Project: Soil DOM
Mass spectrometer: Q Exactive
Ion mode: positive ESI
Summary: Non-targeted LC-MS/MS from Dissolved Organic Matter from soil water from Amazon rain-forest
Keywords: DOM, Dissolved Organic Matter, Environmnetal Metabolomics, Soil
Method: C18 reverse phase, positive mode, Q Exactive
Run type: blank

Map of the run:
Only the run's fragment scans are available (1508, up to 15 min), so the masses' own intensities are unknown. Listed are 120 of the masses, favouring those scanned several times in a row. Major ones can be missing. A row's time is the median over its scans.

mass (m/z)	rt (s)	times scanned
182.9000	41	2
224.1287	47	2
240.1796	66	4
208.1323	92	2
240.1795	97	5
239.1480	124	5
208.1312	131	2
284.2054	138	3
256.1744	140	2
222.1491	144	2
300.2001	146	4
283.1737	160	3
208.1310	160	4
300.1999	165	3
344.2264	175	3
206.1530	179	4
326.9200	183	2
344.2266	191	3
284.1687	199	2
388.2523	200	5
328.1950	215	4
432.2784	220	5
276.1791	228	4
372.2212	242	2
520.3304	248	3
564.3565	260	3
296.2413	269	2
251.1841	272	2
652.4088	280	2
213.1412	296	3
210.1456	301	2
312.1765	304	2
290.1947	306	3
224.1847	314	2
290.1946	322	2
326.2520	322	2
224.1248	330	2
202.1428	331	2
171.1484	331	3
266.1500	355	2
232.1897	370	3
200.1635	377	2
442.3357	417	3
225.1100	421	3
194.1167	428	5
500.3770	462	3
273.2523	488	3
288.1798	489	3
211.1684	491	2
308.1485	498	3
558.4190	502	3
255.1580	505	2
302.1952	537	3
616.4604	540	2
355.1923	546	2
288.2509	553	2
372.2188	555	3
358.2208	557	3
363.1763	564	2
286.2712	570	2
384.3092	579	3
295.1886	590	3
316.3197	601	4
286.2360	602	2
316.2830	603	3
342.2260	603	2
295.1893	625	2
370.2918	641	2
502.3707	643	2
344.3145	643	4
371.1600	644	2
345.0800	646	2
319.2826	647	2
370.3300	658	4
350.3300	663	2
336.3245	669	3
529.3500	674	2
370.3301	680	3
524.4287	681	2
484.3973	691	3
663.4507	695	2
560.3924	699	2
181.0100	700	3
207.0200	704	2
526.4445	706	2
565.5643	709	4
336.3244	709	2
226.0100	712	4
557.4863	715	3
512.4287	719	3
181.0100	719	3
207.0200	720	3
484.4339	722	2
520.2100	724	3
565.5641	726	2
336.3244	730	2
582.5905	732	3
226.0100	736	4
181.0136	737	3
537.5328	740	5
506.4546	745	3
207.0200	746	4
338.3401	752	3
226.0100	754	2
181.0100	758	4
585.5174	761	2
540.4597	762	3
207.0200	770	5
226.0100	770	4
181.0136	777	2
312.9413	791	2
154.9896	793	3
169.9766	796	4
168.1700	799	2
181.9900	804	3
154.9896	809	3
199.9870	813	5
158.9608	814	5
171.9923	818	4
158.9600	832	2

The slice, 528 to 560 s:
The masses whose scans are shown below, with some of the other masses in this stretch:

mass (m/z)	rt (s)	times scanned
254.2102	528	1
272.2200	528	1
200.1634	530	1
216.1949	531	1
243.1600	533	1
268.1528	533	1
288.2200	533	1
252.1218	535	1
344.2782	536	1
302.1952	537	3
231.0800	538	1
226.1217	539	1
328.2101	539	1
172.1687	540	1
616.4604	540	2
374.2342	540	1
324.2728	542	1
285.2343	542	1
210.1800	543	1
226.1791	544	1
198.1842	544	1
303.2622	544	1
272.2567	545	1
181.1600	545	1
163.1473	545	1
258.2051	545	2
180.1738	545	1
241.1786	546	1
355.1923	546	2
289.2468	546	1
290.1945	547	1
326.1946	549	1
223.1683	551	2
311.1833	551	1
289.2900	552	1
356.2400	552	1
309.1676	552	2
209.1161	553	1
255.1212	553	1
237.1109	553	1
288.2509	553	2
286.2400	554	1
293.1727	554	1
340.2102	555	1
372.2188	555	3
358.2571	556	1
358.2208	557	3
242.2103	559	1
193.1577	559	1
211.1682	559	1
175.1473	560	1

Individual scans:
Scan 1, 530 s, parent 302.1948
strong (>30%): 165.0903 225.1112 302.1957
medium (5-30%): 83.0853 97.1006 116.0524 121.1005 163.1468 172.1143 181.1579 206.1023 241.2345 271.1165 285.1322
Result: The ion is C15H28NO5+.
Fragment ions: 302.1957: C15H28NO5+ (precursor) | 225.1112: C12H17O4+ | 206.1023: C8H16NO5+ (loss of C7H12) | 181.1579: C12H21O+ | 165.0903: C10H13O2+ | 163.1468: C12H19+ | 121.1005: C9H13+ | 97.1006: C7H13+ | 83.0853: C6H11+

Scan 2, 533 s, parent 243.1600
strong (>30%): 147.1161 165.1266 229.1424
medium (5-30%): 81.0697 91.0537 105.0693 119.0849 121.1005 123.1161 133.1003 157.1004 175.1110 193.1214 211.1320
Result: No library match. No formula scored well. Low-mass fragments fit 165.1266 C11H17O+, 123.1161 C9H15+, 121.1005 C9H13+, 81.0697 C6H9+.

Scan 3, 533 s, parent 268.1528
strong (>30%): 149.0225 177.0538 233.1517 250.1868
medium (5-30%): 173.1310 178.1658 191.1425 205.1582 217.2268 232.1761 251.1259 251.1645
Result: C14H22NO4+; most likely C14H18O4 as [M+NH4]+. No structure assigned. Much of the strong signal is not assigned to this ion.

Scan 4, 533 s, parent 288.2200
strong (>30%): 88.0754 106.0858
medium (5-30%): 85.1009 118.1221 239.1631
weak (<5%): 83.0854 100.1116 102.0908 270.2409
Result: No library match. No formula scored well. Low-mass fragments fit 88.0754 C4H10NO+, 85.1009 C6H13+.

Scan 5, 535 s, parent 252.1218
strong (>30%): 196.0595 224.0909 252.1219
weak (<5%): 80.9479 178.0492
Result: Likely CCOC(=O)c1cc(C(=O)OCC)c(C)nc1C (C13H17NO4, [M+H]+). Class: Pyridines and derivatives.
Fragment ions: 252.1219: C13H18NO4+ (precursor) | 224.0909: C11H14NO4+ (loss of C2H4) | 196.0595: C9H10NO4+ (loss of C4H8)
Possible structures for C13H17NO4 [M+H]+ (probability): CCOC(=O)c1cc(C(=O)OCC)c(C)nc1C, p=0.73 | diethyl 2-ethylpyridine-3,5-dicarboxylate, CCOC(=O)c1cnc(CC)c(C(=O)OCC)c1, p=0.08 | other, p=0.19

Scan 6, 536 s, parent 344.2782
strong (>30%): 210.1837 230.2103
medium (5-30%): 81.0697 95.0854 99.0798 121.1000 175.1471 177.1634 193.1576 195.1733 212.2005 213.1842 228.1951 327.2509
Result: The ion is C19H38NO4+.
Fragment ions: 327.2509: C19H35O4+ (loss of NH3) | 230.2103: C13H28NO2+ | 228.1951: C13H26NO2+ | 213.1842: C13H25O2+ | 212.2005: C13H26NO+ | 210.1837: C13H24NO+ | 195.1733: C13H23O+ | 177.1634: C13H21+ | 175.1471: C13H19+ | 121.1000: C9H13+ | 99.0798: C6H11O+ | 95.0854: C7H11+ | 81.0697: C6H9+

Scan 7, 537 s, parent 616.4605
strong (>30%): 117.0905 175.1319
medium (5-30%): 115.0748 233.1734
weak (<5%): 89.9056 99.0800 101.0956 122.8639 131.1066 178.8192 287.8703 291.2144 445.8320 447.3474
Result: [M+NH4]+ of C30H62O11: PPG (10), CC(O)COC(C)COC(C)COC(C)COC(C)COC(C)COC(C)COC(C)COC(C)COC(C)CO, or an isomer much like it. Class: Organooxygen compounds.
Fragment ions: 233.1734: C12H25O4+ | 175.1319: C9H19O3+ | 117.0905: C6H13O2+ | 115.0748: C6H11O2+
Possible structures for C30H62O11 [M+NH4]+ (probability): PPG (10), CC(O)COC(C)COC(C)COC(C)COC(C)COC(C)COC(C)COC(C)COC(C)COC(C)CO, p=0.47 | CC(O)COC(C)COC(C)COC(C)COC(C)COCC(C)OCC(C)OCC(C)OCC(C)OCC(C)O, p=0.10 | other, p=0.43

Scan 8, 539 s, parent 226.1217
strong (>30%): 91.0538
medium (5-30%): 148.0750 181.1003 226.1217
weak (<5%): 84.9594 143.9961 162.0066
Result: The ion is C15H16NO+.
Fragment ions: 226.1217: C15H16NO+ (precursor) | 181.1003: C14H13+ (loss of CH3NO) | 148.0750: C9H10NO+ (loss of C6H6) | 91.0538: C7H7+

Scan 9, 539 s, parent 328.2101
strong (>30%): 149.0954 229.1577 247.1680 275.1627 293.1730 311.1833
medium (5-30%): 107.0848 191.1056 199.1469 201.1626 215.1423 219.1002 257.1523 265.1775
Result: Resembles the [M+NH4]+ spectrum of Isolactarorufin (CC1(C)CC2C(C1)C(C)(O)C13CC1(COC3=O)C2O, m/z 284.1856); the precursor differs by +C2H4O. 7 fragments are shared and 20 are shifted. So [M+NH4]+ of C17H26O5. The link is tentative.
Fragment ions: 311.1833: C17H27O5+ (loss of NH3) | 293.1730: C17H25O4+ (loss of H2O + NH3) | 275.1627: C17H23O3+ (loss of 2 H2O + NH3) | 257.1523: C17H21O2+ | 247.1680: C16H23O2+ | 229.1577: C16H21O+ | 215.1423: C15H19O+ | 149.0954: C10H13O+ | 107.0848: C8H11+

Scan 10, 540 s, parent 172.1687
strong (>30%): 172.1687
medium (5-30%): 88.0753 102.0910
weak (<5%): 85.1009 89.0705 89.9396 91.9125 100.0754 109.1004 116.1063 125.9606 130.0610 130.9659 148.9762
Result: C10H22NO+; most likely C10H21NO as [M+H]+. No structure assigned.
Fragment ions: 172.1687: C10H22NO+ (precursor) | 116.1063: C6H14NO+ (loss of C4H8) | 109.1004: C8H13+ | 102.0910: C5H12NO+ (loss of C5H10) | 100.0754: C5H10NO+ (loss of C5H12) | 88.0753: C4H10NO+ (loss of C6H12)
Possible structures for C10H21NO [M+H]+ (probability): Decanamide, CCCCCCCCCC(N)=O, p=0.12 | N,N-Dimethyloctanamide, CCCCCCCC(=O)N(C)C, p=0.07 | other, p=0.81

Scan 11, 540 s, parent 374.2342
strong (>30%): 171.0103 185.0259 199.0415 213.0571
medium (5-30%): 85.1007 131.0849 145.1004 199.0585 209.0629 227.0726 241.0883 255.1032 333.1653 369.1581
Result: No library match. Candidate ion formulas, none certain: C19H36NO4S+, score 0.41. Low-mass fragments fit 145.1004 C11H13+, 131.0849 C10H11+, 85.1007 C6H13+.

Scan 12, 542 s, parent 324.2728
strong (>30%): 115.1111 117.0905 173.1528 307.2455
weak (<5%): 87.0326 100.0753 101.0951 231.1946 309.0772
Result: C16H38NO5+; most likely C16H34O5 as [M+NH4]+. No structure assigned. Class: Organooxygen compounds.
Fragment ions: 173.1528: C10H21O2+ | 117.0905: C6H13O2+ | 115.1111: C7H15O+ | 101.0951: C6H13O+
Possible structures for C16H34O5 [M+NH4]+ (probability): CCCCOCC(C)OCC(C)OCC(C)OCC(C)O, p=0.45 | 3-[3-[3-(3-butoxypropoxy)propoxy]propoxy]propan-1-ol, CCCCOCCCOCCCOCCCOCCCO, p=0.16 | 2-[2-[2-(2-butoxypropoxy)propoxy]propoxy]propan-1-ol, CCCCOC(C)COC(C)COC(C)COC(C)CO, p=0.04 | other, p=0.35

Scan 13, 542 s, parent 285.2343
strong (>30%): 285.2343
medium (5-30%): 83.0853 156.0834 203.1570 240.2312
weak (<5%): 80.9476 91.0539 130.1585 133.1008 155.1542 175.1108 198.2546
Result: Best ion formula, uncertain: C16H33N2S+.
Fragment ions: 285.2343: C16H33N2S+ (precursor) | 203.1570: C10H23N2S+ (loss of C6H10) | 156.0834: C8H14NS+ | 155.1542: C9H19N2+ | 133.1008: C10H13+ | 130.1585: C8H20N+ | 91.0539: C7H7+ | 83.0853: C6H11+
Possible structures for C16H32N2S [M+H]+ (probability): CCCCN(CCCC)C(=NC1CCCCC1)SC (in silico), p=0.13 | other, p=0.87

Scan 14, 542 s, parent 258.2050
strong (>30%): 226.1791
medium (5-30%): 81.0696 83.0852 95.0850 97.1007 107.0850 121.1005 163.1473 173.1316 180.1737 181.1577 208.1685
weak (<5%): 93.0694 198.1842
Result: The ion is C14H28NO3+. Class: Fatty Acyls.
Fragment ions: 226.1791: C13H24NO2+ (loss of CH4O) | 208.1685: C13H22NO+ | 198.1842: C12H24NO+ (loss of C2H4O2) | 181.1577: C12H21O+ (loss of C2H7NO2) | 180.1737: C12H22N+ (loss of C2H6O3) | 173.1316: C13H17+ | 163.1473: C12H19+ | 121.1005: C9H13+ | 107.0850: C8H11+ | 97.1007: C7H13+ | 95.0850: C7H11+ | 93.0694: C7H9+ | 83.0852: C6H11+ | 81.0696: C6H9+

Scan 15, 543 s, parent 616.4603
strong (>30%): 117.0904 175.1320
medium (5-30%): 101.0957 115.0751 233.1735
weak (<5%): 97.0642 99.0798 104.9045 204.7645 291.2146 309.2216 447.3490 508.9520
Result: [M+NH4]+ of C30H62O11: PPG (10), CC(O)COC(C)COC(C)COC(C)COC(C)COC(C)COC(C)COC(C)COC(C)COC(C)CO, or an isomer much like it. Class: Organooxygen compounds.
Fragment ions: 233.1735: C12H25O4+ | 175.1320: C9H19O3+ | 117.0904: C6H13O2+ | 115.0751: C6H11O2+ | 101.0957: C6H13O+
Possible structures for C30H62O11 [M+NH4]+ (probability): PPG (10), CC(O)COC(C)COC(C)COC(C)COC(C)COC(C)COC(C)COC(C)COC(C)COC(C)CO, p=0.48 | CC(O)COC(C)COC(C)COC(C)COC(C)COCC(C)OCC(C)OCC(C)OCC(C)OCC(C)O, p=0.10 | other, p=0.42

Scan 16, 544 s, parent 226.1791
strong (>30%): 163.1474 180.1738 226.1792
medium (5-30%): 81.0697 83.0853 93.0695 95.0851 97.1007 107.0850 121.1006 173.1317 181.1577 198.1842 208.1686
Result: Level 3: related to the [M+H-H2O]+ ion of Brassylic acid, O=C(O)CCCCCCCCCCCC(=O)O, with +HN -O (-0.9840 Da). 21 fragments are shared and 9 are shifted. That gives C13H24NO2+. Reads as O replaced by NH (such as acid to amide). Treat the relationship as a lead only.
Fragment ions: 226.1792: C13H24NO2+ (precursor) | 208.1686: C13H22NO+ (loss of H2O) | 181.1577: C12H21O+ (loss of CH3NO) | 180.1738: C12H22N+ (loss of CH2O2) | 173.1317: C13H17+ (loss of 2 H2O + NH3) | 163.1474: C12H19+ (loss of CH5NO2) | 121.1006: C9H13+ | 107.0850: C8H11+ | 97.1007: C7H13+ | 95.0851: C7H11+ | 93.0695: C7H9+ | 83.0853: C6H11+ | 81.0697: C6H9+

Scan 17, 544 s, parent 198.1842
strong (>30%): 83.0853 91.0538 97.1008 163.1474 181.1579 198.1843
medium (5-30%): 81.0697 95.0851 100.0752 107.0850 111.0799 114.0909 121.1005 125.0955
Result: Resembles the [M+H-H2O]+ spectrum of 3-hydroxylauric acid (CCCCCCCCCC(O)CC(=O)O, m/z 199.1693); the precursor differs by +HN -O. 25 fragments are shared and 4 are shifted. Ion formula C12H24NO+. Reads as O replaced by NH (such as acid to amide).
Fragment ions: 198.1843: C12H24NO+ (precursor) | 181.1579: C12H21O+ (loss of NH3) | 163.1474: C12H19+ (loss of H2O + NH3) | 125.0955: C8H13O+ (loss of C4H11N) | 121.1005: C9H13+ | 114.0909: C6H12NO+ (loss of C6H12) | 111.0799: C7H11O+ (loss of C5H13N) | 107.0850: C8H11+ | 100.0752: C5H10NO+ (loss of C7H14) | 97.1008: C7H13+ | 95.0851: C7H11+ | 83.0853: C6H11+ | 81.0697: C6H9+

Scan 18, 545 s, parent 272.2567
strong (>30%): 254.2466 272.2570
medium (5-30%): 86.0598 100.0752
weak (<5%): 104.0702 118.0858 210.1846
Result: C16H34NO2+; most likely C16H33NO2 as [M+H]+. No structure assigned.
Fragment ions: 272.2570: C16H34NO2+ (precursor) | 254.2466: C16H32NO+ (loss of H2O) | 100.0752: C5H10NO+ | 86.0598: C4H8NO+
Possible structures for C16H33NO2 [M+H]+ (probability): CCCCCCCCCCCCN1CCOC(O)C1 (in silico), p=0.11 | other, p=0.89

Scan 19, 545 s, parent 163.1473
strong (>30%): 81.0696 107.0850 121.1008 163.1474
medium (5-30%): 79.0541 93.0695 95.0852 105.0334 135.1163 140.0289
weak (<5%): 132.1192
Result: The ion is C12H19+. May be an in-source fragment.
Fragment ions: 163.1474: C12H19+ (precursor) | 135.1163: C10H15+ (loss of C2H4) | 121.1008: C9H13+ (loss of C3H6) | 107.0850: C8H11+ (loss of C4H8) | 95.0852: C7H11+ (loss of C5H8) | 93.0695: C7H9+ (loss of C5H10) | 81.0696: C6H9+ (loss of C6H10) | 79.0541: C6H7+ (loss of C6H12)

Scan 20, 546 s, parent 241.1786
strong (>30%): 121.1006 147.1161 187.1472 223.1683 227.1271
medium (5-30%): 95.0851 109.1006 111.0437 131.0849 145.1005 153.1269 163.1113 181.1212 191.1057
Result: C14H25O3+; most likely C14H24O3 as [M+H]+. No structure assigned.
Fragment ions: 223.1683: C14H23O2+ (loss of H2O) | 187.1472: C14H19+ (loss of 3 H2O) | 181.1212: C11H17O2+ (loss of C3H8O) | 163.1113: C11H15O+ | 153.1269: C10H17O+ (loss of C4H8O2) | 147.1161: C11H15+ | 145.1005: C11H13+ | 131.0849: C10H11+ | 121.1006: C9H13+ | 111.0437: C6H7O2+ | 109.1006: C8H13+ | 95.0851: C7H11+

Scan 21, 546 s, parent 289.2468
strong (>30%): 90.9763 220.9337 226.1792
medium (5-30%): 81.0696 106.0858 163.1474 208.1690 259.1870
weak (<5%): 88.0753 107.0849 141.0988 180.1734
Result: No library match. No formula scored well. Low-mass fragments fit 106.0858 C4H12NO2+, 81.0696 C6H9+.

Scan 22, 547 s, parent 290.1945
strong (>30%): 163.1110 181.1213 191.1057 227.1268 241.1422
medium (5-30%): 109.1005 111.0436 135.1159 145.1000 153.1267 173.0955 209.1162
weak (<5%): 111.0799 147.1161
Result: Level 3: related to the [M+NH4]+ ion of 4-Oxododecanedioic acid, O=C(O)CCCCCCCC(=O)CCC(=O)O, with +C2H4 (+28.0313 Da). (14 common, 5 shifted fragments) That gives C14H24O5 ([M+NH4]+). Treat the relationship as a lead only.
Fragment ions: 227.1268: C12H19O4+ | 209.1162: C12H17O3+ | 191.1057: C12H15O2+ | 181.1213: C11H17O2+ | 173.0955: C12H13O+ | 163.1110: C11H15O+ | 153.1267: C10H17O+ | 147.1161: C11H15+ | 145.1000: C11H13+ | 135.1159: C10H15+ | 111.0799: C7H11O+ | 111.0436: C6H7O2+ | 109.1005: C8H13+

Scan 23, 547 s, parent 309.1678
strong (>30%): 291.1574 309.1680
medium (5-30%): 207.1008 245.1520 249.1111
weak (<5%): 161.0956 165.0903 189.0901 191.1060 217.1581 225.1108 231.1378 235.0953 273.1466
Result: C17H25O5+; most likely C17H24O5 as [M+H]+. No structure assigned.
Fragment ions: 309.1680: C17H25O5+ (precursor) | 291.1574: C17H23O4+ (loss of H2O) | 249.1111: C14H17O4+ (loss of C3H8O) | 245.1520: C16H21O2+ (loss of CH2O2 + H2O) | 235.0953: C13H15O4+ (loss of C4H10O) | 231.1378: C15H19O2+ (loss of C2H6O3) | 225.1108: C12H17O4+ (loss of C5H8O) | 217.1581: C15H21O+ (loss of C2H4O4) | 207.1008: C12H15O3+ | 189.0901: C12H13O2+ | 161.0956: C11H13O+

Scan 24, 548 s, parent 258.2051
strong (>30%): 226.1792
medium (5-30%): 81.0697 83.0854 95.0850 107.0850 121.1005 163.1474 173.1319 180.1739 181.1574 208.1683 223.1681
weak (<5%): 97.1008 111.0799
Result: The ion is C14H28NO3+. Class: Fatty Acyls.
Fragment ions: 226.1792: C13H24NO2+ (loss of CH4O) | 223.1681: C14H23O2+ (loss of H2O + NH3) | 208.1683: C13H22NO+ | 181.1574: C12H21O+ (loss of C2H7NO2) | 180.1739: C12H22N+ (loss of C2H6O3) | 173.1319: C13H17+ | 163.1474: C12H19+ | 121.1005: C9H13+ | 111.0799: C7H11O+ | 107.0850: C8H11+ | 97.1008: C7H13+ | 95.0850: C7H11+ | 83.0854: C6H11+ | 81.0697: C6H9+

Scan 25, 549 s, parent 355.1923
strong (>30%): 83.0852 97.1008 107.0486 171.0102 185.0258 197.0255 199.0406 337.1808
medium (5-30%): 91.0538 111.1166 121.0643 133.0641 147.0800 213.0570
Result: Best ion formula, uncertain: C19H31O4S+.
Fragment ions: 337.1808: C19H29O3S+ (loss of H2O) | 213.0570: C10H13O3S+ | 199.0406: C9H11O3S+ | 197.0255: C9H9O3S+ | 185.0258: C8H9O3S+ | 171.0102: C7H7O3S+ | 147.0800: C10H11O+ | 133.0641: C9H9O+ | 121.0643: C8H9O+ | 111.1166: C8H15+ | 107.0486: C7H7O+ | 97.1008: C7H13+ | 91.0538: C7H7+ | 83.0852: C6H11+

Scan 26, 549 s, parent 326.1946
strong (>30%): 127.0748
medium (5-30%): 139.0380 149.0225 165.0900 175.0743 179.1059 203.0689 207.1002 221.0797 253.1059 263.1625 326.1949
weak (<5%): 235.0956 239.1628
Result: C17H28NO5+; most likely C17H24O5 as [M+NH4]+. No structure assigned.
Fragment ions: 326.1949: C17H28NO5+ (precursor) | 263.1625: C16H23O3+ (loss of CH5NO2) | 253.1059: C13H17O5+ (loss of C4H11N) | 207.1002: C12H15O3+ | 179.1059: C11H15O2+ | 175.0743: C11H11O2+ | 165.0900: C10H13O2+ | 149.0225: C8H5O3+ | 139.0380: C7H7O3+ | 127.0748: C7H11O2+

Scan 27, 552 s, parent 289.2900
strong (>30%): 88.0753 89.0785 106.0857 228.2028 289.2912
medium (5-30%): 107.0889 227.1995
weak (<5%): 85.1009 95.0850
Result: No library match. No formula scored well. Low-mass fragments fit 88.0753 C4H10NO+.

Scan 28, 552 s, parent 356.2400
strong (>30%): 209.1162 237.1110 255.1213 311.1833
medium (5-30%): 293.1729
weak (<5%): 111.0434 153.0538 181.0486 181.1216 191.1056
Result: C19H34NO5+; most likely C19H30O5 as [M+NH4]+. No structure assigned.
Fragment ions: 311.1833: C17H27O5+ (loss of C2H7N) | 293.1729: C17H25O4+ | 255.1213: C13H19O5+ | 209.1162: C12H17O3+ | 153.0538: C8H9O3+

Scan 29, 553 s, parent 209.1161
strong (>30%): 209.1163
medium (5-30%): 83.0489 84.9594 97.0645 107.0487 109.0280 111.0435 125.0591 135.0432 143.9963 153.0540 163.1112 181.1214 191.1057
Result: The ion is C12H17O3+.
Fragment ions: 209.1163: C12H17O3+ (precursor) | 191.1057: C12H15O2+ (loss of H2O) | 181.1214: C11H17O2+ (loss of CO) | 163.1112: C11H15O+ (loss of CH2O2) | 153.0540: C8H9O3+ (loss of C4H8) | 135.0432: C8H7O2+ (loss of C4H10O) | 125.0591: C7H9O2+ (loss of C5H8O) | 111.0435: C6H7O2+ (loss of C6H10O) | 109.0280: C6H5O2+ | 107.0487: C7H7O+ | 97.0645: C6H9O+ | 83.0489: C5H7O+

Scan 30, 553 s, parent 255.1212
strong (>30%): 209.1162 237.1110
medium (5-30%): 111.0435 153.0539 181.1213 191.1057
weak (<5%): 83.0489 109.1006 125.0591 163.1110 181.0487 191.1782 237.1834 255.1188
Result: The ion is C13H19O5+.
Fragment ions: 255.1188: C13H19O5+ (precursor) | 237.1110: C13H17O4+ (loss of H2O) | 209.1162: C12H17O3+ (loss of CH2O2) | 191.1057: C12H15O2+ (loss of CH2O2 + H2O) | 181.1213: C11H17O2+ (loss of C2H2O3) | 153.0539: C8H9O3+ | 111.0435: C6H7O2+

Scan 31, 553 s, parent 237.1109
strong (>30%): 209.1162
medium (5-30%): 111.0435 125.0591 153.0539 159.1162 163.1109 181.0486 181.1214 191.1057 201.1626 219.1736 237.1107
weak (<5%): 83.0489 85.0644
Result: The ion is C13H17O4+.
Fragment ions: 237.1107: C13H17O4+ (precursor) | 209.1162: C12H17O3+ (loss of CO) | 191.1057: C12H15O2+ (loss of CH2O2) | 181.1214: C11H17O2+ (loss of C2O2) | 181.0486: C9H9O4+ (loss of C4H8) | 163.1109: C11H15O+ (loss of C2H2O3) | 159.1162: C12H15+ (loss of CH2O4) | 153.0539: C8H9O3+ (loss of C5H8O) | 125.0591: C7H9O2+ | 111.0435: C6H7O2+ | 85.0644: C5H9O+ | 83.0489: C5H7O+

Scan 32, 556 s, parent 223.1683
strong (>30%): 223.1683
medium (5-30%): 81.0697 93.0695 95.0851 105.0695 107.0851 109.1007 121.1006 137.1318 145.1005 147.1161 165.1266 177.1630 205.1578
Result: C14H23O2+; most likely C14H22O2 as [M+H]+. No structure assigned.
Fragment ions: 223.1683: C14H23O2+ (precursor) | 205.1578: C14H21O+ (loss of H2O) | 177.1630: C13H21+ (loss of CH2O2) | 165.1266: C11H17O+ (loss of C3H6O) | 147.1161: C11H15+ (loss of C3H8O2) | 145.1005: C11H13+ | 137.1318: C10H17+ (loss of C4H6O2) | 121.1006: C9H13+ | 109.1007: C8H13+ | 107.0851: C8H11+ | 105.0695: C8H9+ | 95.0851: C7H11+ | 93.0695: C7H9+ | 81.0697: C6H9+

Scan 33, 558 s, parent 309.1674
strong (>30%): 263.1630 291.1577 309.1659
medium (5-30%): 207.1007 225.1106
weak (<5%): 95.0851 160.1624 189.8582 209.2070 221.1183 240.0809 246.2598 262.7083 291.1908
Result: C17H25O5+; most likely C17H24O5 as [M+H]+. No structure assigned.
Fragment ions: 309.1659: C17H25O5+ (precursor) | 291.1577: C17H23O4+ (loss of H2O) | 263.1630: C16H23O3+ (loss of CH2O2) | 225.1106: C12H17O4+ (loss of C5H8O) | 207.1007: C12H15O3+

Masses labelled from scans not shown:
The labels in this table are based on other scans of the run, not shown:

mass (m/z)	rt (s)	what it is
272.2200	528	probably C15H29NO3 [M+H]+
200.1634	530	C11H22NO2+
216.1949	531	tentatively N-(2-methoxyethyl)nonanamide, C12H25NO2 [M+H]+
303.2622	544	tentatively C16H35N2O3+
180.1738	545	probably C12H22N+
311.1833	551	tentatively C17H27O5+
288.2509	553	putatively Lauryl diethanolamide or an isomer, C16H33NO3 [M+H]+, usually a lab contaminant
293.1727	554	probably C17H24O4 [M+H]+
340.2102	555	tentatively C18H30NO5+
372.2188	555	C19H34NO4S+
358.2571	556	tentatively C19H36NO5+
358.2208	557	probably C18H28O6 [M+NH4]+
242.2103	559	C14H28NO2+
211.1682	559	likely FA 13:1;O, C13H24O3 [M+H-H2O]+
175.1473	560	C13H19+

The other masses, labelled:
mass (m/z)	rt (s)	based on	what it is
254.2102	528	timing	probably [M+H-H2O]+ of the molecule that gives 272.2200 (C15H29NO3)
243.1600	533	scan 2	not assigned
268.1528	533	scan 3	probably C14H18O4 [M+NH4]+ (the spectrum may be mixed)
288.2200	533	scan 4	not assigned
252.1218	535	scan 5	likely CCOC(=O)c1cc(C(=O)OCC)c(C)nc1C, C13H17NO4 [M+H]+
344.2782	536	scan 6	C19H38NO4+
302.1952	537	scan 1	C15H28NO5+
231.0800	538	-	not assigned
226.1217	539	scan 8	C15H16NO+
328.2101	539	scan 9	probably C17H26O5 [M+NH4]+
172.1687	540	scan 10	probably C10H21NO [M+H]+
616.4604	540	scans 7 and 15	PPG (10) or an isomer, C30H62O11 [M+NH4]+, usually a lab contaminant
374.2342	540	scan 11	not assigned
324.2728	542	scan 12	probably C16H34O5 [M+NH4]+
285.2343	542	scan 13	tentatively C16H33N2S+
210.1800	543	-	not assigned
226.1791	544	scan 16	C13H24NO2+
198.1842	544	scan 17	C12H24NO+
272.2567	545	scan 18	probably C16H33NO2 [M+H]+
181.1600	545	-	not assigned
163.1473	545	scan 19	C12H19+
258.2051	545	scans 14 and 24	C14H28NO3+
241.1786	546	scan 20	probably C14H24O3 [M+H]+
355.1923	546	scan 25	tentatively C19H31O4S+
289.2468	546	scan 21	not assigned
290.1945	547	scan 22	probably C14H24O5 [M+NH4]+
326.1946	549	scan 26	probably C17H24O5 [M+NH4]+
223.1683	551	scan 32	probably C14H22O2 [M+H]+
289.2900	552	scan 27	not assigned
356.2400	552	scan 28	probably C19H30O5 [M+NH4]+
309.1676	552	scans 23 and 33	probably C17H24O5 [M+H]+
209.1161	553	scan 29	C12H17O3+
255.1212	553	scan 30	C13H19O5+
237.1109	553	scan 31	C13H17O4+
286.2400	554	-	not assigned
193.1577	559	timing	probably [M+H-2H2O]+ of the molecule that gives 211.1682 (likely FA 13:1;O)

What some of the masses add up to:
- At 528 s, 2 masses probably come from one molecule, C15H29NO3: 272.2200 [M+H]+ and 254.2102 [M+H-H2O]+.
- At 559 s, 2 masses probably come from one molecule, likely FA 13:1;O (C13H24O3): 211.1682 [M+H-H2O]+ and 193.1577 [M+H-2H2O]+.